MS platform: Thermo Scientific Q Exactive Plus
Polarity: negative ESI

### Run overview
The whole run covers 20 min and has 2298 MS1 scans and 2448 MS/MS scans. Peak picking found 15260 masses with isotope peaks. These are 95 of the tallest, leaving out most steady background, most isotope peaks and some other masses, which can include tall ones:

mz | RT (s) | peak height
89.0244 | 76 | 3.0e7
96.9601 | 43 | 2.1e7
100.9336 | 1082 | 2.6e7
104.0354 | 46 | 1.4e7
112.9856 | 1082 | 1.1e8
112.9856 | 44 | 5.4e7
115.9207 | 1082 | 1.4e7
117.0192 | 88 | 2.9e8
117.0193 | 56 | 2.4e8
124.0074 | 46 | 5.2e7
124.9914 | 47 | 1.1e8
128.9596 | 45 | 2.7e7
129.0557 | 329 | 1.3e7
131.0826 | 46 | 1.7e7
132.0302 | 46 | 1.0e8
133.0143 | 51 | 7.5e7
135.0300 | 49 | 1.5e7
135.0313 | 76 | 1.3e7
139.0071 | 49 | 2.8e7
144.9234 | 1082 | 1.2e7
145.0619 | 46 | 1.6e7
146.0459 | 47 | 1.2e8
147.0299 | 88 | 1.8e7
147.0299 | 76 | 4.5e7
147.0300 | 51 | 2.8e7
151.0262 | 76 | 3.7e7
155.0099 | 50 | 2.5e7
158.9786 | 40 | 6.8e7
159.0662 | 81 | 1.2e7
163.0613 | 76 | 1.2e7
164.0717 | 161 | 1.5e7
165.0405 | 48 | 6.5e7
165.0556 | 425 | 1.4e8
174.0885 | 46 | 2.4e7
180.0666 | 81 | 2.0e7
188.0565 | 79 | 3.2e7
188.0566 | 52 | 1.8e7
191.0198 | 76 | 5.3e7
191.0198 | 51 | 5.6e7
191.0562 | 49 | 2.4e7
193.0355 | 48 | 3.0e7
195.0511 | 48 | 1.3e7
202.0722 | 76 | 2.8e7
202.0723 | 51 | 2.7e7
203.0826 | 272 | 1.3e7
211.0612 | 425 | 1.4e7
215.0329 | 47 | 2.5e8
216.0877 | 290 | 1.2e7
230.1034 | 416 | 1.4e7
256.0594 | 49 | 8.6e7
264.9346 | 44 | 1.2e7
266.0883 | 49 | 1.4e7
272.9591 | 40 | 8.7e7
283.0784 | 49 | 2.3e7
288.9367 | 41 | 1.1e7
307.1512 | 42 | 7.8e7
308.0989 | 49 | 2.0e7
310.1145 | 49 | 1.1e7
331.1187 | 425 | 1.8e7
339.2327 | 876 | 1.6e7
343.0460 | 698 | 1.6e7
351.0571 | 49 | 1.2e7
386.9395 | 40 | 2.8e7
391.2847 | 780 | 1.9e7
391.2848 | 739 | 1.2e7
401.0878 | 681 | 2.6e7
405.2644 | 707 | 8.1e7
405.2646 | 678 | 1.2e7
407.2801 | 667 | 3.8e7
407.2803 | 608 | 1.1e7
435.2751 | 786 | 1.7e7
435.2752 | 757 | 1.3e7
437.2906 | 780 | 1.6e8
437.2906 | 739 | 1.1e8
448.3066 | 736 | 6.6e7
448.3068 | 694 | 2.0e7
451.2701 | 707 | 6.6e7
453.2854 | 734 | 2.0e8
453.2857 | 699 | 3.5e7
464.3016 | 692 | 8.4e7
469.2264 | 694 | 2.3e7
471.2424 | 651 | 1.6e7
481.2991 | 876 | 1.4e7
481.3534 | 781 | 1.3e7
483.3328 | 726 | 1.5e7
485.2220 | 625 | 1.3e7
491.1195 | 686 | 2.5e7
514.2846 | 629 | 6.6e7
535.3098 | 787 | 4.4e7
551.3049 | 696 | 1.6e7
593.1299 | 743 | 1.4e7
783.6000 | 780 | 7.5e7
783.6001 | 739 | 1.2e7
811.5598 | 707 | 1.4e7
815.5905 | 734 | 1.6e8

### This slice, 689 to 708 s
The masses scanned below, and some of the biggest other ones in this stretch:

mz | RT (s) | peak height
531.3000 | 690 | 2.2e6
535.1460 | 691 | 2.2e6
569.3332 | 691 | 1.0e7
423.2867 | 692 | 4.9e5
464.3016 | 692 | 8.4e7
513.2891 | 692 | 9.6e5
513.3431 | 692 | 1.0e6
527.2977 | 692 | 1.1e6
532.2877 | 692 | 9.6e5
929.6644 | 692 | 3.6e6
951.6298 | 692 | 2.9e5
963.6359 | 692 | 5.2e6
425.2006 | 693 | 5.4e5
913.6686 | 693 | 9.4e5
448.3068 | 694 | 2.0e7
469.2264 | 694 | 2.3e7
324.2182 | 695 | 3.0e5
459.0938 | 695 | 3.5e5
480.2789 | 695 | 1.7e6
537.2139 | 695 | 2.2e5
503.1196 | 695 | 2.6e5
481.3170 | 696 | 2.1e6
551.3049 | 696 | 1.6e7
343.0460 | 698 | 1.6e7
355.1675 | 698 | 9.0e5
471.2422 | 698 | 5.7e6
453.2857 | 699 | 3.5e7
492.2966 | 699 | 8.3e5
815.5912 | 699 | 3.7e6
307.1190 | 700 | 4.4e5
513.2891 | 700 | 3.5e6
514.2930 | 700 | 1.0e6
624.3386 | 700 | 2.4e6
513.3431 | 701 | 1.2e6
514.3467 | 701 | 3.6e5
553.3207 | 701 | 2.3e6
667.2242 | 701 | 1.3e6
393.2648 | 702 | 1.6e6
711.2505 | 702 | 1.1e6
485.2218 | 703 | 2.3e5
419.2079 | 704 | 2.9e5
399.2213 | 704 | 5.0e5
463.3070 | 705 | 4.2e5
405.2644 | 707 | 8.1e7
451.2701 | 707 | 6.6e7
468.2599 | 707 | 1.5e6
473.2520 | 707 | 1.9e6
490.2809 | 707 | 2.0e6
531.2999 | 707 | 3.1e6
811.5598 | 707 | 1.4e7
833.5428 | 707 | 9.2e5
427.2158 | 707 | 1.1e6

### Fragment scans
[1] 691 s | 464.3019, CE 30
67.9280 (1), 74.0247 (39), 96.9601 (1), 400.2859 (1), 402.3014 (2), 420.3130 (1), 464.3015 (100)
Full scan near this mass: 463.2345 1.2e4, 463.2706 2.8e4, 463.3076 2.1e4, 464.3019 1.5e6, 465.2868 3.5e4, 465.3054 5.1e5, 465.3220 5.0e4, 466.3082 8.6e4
glycocholic acid, CC(CCC(=O)NCC(=O)O)C1CCC2C3C(O)CC4CC(O)CCC4(C)C3CC(O)C12C or a close isomer (C26H43NO6, [M-H]-). Estimated probability 0.95. Likely class: Steroids and steroid derivatives.
Peak assignments:
  464.3015: C26H42NO6- (precursor)
  402.3014: C25H40NO3- (loss of CH2O3)
  74.0247: C2H4NO2-
Candidates for C26H43NO6 [M-H]-, with the chance of each:
  glycocholic acid, CC(CCC(=O)NCC(=O)O)C1CCC2C3C(O)CC4CC(O)CCC4(C)C3CC(O)C12C, p=0.18
  glycohyocholic acid, CC(CCC(=O)NCC(=O)O)C1CCC2C3C(O)C(O)C4CC(O)CCC4(C)C3CCC12C, p=0.17
  CC(CCC(=O)NCC(=O)O)C1CCC2C3CC(O)C4CC(O)CCC4(C)C3CC(O)C12C, p=0.11
  CC(CCC(=O)NCC(=O)O)C1CCC2C3(O)CCC4CC(O)CCC4(C)C3CC(O)C12C, p=0.09
  not listed, p=0.45

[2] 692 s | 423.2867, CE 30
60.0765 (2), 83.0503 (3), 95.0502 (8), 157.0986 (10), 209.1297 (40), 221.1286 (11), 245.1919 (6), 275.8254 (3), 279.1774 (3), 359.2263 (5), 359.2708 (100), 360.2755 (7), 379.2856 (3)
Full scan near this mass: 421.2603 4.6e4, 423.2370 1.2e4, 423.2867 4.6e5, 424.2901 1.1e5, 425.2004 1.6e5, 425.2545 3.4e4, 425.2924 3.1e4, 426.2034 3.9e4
Level 4: C23H39N2O5-.
Peak assignments:
  359.2708: C22H35N2O2- (loss of CH2O2 + H2O)
  245.1919: C17H25O-
  221.1286: C12H17N2O2-
  209.1297: C11H17N2O2-
  157.0986: C7H13N2O2-
  95.0502: C6H7O-

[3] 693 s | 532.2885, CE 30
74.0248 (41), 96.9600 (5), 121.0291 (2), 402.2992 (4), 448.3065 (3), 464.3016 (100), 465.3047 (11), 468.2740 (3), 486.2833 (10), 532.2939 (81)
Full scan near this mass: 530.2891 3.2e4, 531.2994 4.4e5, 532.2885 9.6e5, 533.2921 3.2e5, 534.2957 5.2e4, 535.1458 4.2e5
Appears at about the same time as scan 1, and together they fit one molecule, C26H43NO6, as [M-H]- there and [M-H+HCOONa]- here. Without that clue: Mass differences fit CH2O2 to 486.2833. No confident formula. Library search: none.

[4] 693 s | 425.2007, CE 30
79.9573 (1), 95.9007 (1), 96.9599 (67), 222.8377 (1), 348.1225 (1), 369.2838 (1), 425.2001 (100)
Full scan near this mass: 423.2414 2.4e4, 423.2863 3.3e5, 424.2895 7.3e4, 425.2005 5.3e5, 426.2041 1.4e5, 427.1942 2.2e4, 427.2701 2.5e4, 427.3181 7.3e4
C22H33O6S-; most likely C22H34O6S as [M-H]-. No structure assigned. Estimated probability 0.96.
Peak assignments:
  425.2001: C22H33O6S- (precursor)
  96.9599: HO4S-

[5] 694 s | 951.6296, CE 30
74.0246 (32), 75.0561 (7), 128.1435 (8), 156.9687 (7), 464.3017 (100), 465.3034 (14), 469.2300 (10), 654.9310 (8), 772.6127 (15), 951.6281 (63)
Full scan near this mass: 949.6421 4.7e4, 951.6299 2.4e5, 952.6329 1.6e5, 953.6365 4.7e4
No confident formula. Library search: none.

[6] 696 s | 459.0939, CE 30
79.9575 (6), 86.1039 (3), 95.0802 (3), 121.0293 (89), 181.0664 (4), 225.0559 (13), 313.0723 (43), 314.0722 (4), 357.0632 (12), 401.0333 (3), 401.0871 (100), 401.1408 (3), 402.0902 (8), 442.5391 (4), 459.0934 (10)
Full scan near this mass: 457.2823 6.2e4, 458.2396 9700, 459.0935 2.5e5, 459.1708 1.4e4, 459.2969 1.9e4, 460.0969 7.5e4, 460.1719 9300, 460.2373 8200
C22H19O11-; most likely C22H20O11 as [M-H]-. No structure assigned. Estimated probability 0.91.
Peak assignments:
  459.0934: C22H19O11- (precursor)
  401.0871: C20H17O9- (loss of C2H2O2)
  313.0723: C17H13O6-
  225.0559: C14H9O3-
  181.0664: C13H9O-
  121.0293: C7H5O2-

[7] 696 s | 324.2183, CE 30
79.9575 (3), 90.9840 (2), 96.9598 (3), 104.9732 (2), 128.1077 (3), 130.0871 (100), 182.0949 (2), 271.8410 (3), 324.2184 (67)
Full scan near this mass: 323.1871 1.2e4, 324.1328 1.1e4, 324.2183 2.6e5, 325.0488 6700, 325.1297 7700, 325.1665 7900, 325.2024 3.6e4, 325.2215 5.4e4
C18H30NO4-; most likely C18H31NO4 as [M-H]-. No structure assigned. Estimated probability 0.84.
Peak assignments:
  324.2184: C18H30NO4- (precursor)
  130.0871: C6H12NO2-

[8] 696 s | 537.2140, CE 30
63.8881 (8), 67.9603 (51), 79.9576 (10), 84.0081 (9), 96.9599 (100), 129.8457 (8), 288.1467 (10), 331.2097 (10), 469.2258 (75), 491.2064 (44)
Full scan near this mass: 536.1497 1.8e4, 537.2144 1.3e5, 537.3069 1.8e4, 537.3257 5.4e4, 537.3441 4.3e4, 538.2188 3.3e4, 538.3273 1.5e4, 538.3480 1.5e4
Tentative composition C25H38NaO9S-. This ion alone may not settle the call. Estimated probability 0.70. The spectrum may be mixed.
Peak assignments:
  469.2258: C24H37O7S- (loss of CHNaO2)
  96.9599: HO4S-

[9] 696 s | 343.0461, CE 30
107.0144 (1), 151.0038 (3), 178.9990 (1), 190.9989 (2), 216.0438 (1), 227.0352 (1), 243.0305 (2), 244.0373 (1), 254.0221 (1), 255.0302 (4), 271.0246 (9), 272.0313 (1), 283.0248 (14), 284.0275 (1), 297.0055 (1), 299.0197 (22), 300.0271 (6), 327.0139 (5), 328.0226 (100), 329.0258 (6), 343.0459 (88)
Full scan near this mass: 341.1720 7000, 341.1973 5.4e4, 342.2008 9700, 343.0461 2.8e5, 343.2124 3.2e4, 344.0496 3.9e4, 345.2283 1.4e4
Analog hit: 3-O-methylquercetin | COc1c(-c2ccc(O)c(O)c2)oc2cc(O)cc(O)c2c1=O | [M-H]- | delta +27.9949 | +CO. Ion C17H11O8-, neutral C17H12O8. The link is tentative.
Peak assignments:
  343.0459: C17H11O8- (precursor)
  243.0305: C13H7O5-
  227.0352: C13H7O4-

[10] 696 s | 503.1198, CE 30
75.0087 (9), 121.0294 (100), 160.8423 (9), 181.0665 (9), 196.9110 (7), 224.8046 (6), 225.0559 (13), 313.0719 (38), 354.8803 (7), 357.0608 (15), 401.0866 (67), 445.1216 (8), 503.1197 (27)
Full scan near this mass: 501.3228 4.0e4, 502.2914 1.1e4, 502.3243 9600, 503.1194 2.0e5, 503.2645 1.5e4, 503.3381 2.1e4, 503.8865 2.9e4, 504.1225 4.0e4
Ion formula C24H23O12-; adduct and structure open. Estimated probability 0.97.
Peak assignments:
  503.1197: C24H23O12- (precursor)
  401.0866: C20H17O9-
  357.0608: C18H13O8-
  313.0719: C17H13O6-
  225.0559: C14H9O3-
  181.0665: C13H9O-
  121.0294: C7H5O2-
  75.0087: C2H3O3-

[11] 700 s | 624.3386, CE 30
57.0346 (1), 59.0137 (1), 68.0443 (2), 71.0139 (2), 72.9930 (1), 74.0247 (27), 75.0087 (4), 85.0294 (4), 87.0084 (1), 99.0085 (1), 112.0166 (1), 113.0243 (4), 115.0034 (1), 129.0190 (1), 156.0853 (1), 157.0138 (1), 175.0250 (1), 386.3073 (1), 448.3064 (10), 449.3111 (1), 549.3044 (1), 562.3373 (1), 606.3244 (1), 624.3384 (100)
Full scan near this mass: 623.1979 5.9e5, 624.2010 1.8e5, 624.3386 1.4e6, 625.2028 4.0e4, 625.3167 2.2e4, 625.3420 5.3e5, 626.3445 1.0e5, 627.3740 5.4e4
C32H50NO11-; most likely C32H51NO11 as [M-H]-. No structure assigned. Estimated probability 0.98. Likely class: Steroids and steroid derivatives.
Peak assignments:
  624.3384: C32H50NO11- (precursor)
  448.3064: C26H42NO5-
  175.0250: C6H7O6-
  113.0243: C5H5O3-
  85.0294: C4H5O2-
  75.0087: C2H3O3-
  74.0247: C2H4NO2-
  71.0139: C3H3O2-
Candidates for C32H51NO11 [M-H]-, with the chance of each:
  Glycochenodeoxycholic acid 3-glucuronide, CC(CCC(=O)NCC(=O)O)C1CCC2C3C(O)CC4CC(OC5OC(C(=O)O)C(O)C(O)C5O)CCC4(C)C3CCC12C, p=0.18
  CC(CCC(=O)NCC(=O)O)C1CCC2C3CCC4CC(OC5OC(C(=O)O)C(O)C(O)C5O)CCC4(C)C3CC(O)C12C (in silico), p=0.04
  not listed, p=0.78

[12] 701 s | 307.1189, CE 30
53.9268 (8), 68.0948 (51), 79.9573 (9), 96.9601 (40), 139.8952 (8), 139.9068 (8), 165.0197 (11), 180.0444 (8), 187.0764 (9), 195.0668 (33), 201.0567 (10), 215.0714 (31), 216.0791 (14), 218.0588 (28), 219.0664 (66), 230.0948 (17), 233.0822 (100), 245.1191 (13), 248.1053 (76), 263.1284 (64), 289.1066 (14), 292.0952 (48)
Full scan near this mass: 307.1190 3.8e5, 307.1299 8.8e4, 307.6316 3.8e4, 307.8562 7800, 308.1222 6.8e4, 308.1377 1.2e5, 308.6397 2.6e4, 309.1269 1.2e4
Ion formula C16H19O6-; adduct and structure open. Estimated probability 1.00.
Peak assignments:
  292.0952: C15H16O6-•
  263.1284: C15H19O4- (loss of CO2)
  248.1053: C14H16O4-•
  245.1191: C15H17O3- (loss of CH2O3)
  233.0822: C13H13O4- (loss of C3H6O2)
  230.0948: C14H14O3-•
  219.0664: C12H11O4- (loss of C4H8O2)
  218.0588: C12H10O4-•
  216.0791: C13H12O3-•
  215.0714: C13H11O3- (loss of C3H8O3)
  195.0668: C10H11O4-
  187.0764: C12H11O2-
  165.0197: C8H5O4-

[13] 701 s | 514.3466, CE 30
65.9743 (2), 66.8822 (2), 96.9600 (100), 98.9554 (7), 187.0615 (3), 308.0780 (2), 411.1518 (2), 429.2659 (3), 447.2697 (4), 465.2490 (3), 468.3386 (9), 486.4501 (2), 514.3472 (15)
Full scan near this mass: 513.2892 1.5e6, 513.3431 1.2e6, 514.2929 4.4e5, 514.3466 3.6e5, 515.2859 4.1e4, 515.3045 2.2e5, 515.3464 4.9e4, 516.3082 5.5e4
Ion formula C28H49O8-; adduct and structure open. The selected precursor is its M+1 isotope peak. The spectrum may be mixed.

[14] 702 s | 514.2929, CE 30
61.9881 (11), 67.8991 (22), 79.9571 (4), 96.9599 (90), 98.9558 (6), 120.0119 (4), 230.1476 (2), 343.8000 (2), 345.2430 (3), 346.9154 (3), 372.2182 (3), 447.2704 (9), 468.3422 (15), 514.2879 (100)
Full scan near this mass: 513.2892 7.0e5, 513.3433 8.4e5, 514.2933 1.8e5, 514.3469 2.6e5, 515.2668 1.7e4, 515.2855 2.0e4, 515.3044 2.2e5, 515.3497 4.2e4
Ion formula C27H45O7S-; adduct and structure open. The selected precursor is its M+1 isotope peak. Estimated probability 0.95. The spectrum may be mixed.

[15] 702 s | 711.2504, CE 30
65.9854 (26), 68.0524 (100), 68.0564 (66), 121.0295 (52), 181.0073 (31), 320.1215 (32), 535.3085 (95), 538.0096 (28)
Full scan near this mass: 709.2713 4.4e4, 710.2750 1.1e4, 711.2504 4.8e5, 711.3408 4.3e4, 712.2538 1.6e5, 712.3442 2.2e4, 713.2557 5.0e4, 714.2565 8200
Tentative composition C33H43O17-. A better scan would help confirm this. Some main peaks are unassigned, so the spectrum may be mixed.

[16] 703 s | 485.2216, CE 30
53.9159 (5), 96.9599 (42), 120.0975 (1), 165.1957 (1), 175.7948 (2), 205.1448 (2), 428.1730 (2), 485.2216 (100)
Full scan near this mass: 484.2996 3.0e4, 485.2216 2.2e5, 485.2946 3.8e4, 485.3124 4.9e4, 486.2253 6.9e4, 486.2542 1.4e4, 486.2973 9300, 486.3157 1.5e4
Tentative composition C24H37O8S-. Estimated probability 0.57.
Peak assignments:
  485.2216: C24H37O8S- (precursor)
  96.9599: HO4S-

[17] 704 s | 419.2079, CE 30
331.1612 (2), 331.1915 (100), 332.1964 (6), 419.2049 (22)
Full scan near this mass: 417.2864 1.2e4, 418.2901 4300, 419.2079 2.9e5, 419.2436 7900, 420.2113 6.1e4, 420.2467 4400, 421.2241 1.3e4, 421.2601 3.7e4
Tentative composition C23H31O7-. Estimated probability 0.86.
Peak assignments:
  419.2049: C23H31O7- (precursor)
  331.1915: C20H27O4- (loss of C3H4O3)

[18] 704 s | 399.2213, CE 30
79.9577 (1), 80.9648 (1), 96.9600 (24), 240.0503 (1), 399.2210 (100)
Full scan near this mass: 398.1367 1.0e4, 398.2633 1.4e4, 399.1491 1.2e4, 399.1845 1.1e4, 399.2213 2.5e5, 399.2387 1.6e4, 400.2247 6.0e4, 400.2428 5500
C21H35O5S-; most likely C21H36O5S as [M-H]-. No structure assigned. Estimated probability 0.79.
Peak assignments:
  399.2210: C21H35O5S- (precursor)
  96.9600: HO4S-
Candidates for C21H36O5S [M-H]-, with the chance of each:
  CC(O)C1CCC2C3CCC4CC(OS(=O)(=O)O)CCC4(C)C3CCC12C, p=0.13
  CC12CCCCC1CCC1C2CCC2(C)C(CC(O)OS(=O)(=O)O)CCC12, p=0.08
  CC(OS(=O)(=O)O)C1CCC2C3CCC4CC(O)CCC4(C)C3CCC12C, p=0.04
  not listed, p=0.75

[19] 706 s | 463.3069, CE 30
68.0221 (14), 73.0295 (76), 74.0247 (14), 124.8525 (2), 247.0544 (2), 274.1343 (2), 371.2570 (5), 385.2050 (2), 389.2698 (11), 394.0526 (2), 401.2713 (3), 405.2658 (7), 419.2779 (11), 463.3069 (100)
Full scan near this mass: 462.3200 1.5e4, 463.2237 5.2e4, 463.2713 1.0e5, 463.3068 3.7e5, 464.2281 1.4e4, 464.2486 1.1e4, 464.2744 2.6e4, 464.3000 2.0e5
Tentative composition C27H43O6-. This ion alone may not settle the call. Estimated probability 0.63.
Peak assignments:
  463.3069: C27H43O6- (precursor)
  389.2698: C24H37O4- (loss of C3H6O2)
  73.0295: C3H5O2-

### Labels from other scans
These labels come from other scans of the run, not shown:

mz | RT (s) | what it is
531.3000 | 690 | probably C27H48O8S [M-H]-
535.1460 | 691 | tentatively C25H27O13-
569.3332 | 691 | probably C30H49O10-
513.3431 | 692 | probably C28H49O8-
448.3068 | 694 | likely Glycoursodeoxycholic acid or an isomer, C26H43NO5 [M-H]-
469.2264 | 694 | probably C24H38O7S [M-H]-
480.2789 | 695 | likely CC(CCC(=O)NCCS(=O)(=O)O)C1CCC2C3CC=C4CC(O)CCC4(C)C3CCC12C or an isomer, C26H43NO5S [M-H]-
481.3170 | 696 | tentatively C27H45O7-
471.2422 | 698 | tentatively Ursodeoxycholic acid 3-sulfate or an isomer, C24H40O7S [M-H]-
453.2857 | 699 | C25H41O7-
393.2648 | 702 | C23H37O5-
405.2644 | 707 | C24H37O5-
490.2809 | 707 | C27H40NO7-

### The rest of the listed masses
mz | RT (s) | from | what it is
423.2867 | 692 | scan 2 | C23H39N2O5-
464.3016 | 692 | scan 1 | glycocholic acid or an isomer, C26H43NO6 [M-H]-
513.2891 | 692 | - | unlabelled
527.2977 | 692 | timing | probably [M+NO3]- of the molecule that gives 464.3016 (glycocholic acid or an isomer)
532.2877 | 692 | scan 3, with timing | probably [M-H+HCOONa]- of the molecule that gives 464.3016 (glycocholic acid or an isomer)
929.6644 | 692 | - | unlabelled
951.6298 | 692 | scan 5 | unlabelled
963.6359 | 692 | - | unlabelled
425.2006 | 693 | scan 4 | probably C22H34O6S [M-H]-
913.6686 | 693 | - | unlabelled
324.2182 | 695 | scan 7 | probably C18H31NO4 [M-H]-
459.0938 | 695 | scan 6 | probably C22H20O11 [M-H]-
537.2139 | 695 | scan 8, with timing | probably [M-H+HCOONa]- of the molecule that gives 469.2264 (C24H38O7S)
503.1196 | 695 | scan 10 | C24H23O12-
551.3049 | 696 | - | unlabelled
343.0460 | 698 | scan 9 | probably C17H12O8 [M-H]-
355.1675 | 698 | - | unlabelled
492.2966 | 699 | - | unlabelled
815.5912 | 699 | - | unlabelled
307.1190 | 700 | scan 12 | C16H19O6-
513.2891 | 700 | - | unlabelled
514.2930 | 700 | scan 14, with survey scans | probably an isotope peak of 513.2891
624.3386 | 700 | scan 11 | probably C32H51NO11 [M-H]-
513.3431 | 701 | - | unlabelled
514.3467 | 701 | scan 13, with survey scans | probably an isotope peak of 513.3431
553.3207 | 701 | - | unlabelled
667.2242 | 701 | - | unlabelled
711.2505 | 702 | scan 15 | tentatively C33H43O17- (the spectrum may be mixed)
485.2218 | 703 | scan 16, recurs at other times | tentatively C24H37O8S- (perhaps background, or a peak's tail)
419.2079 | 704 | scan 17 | tentatively C23H31O7-
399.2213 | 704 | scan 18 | probably C21H36O5S [M-H]-
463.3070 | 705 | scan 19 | tentatively C27H43O6-
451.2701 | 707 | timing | probably [M+HCOO]- of the molecule that gives 405.2644 (C24H38O5)
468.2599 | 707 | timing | probably [M+NO3]- of the molecule that gives 405.2644 (C24H38O5)
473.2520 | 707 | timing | probably [M-H+HCOONa]- of the molecule that gives 405.2644 (C24H38O5)
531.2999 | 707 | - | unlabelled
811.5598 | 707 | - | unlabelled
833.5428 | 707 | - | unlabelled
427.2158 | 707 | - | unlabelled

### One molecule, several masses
- At 692 s, 3 masses probably come from one molecule, glycocholic acid or an isomer (C26H43NO6): 464.3016 [M-H]-, 527.2977 [M+NO3]- and 532.2877 [M-H+HCOONa]-.
- At 694 s, 2 masses probably come from one molecule, C24H38O7S: 469.2264 [M-H]- and 537.2139 [M-H+HCOONa]-.
- At 707 s, 4 masses probably come from one molecule, C24H38O5: 405.2644 [M-H]-, 451.2701 [M+HCOO]-, 468.2599 [M+NO3]- and 473.2520 [M-H+HCOONa]-.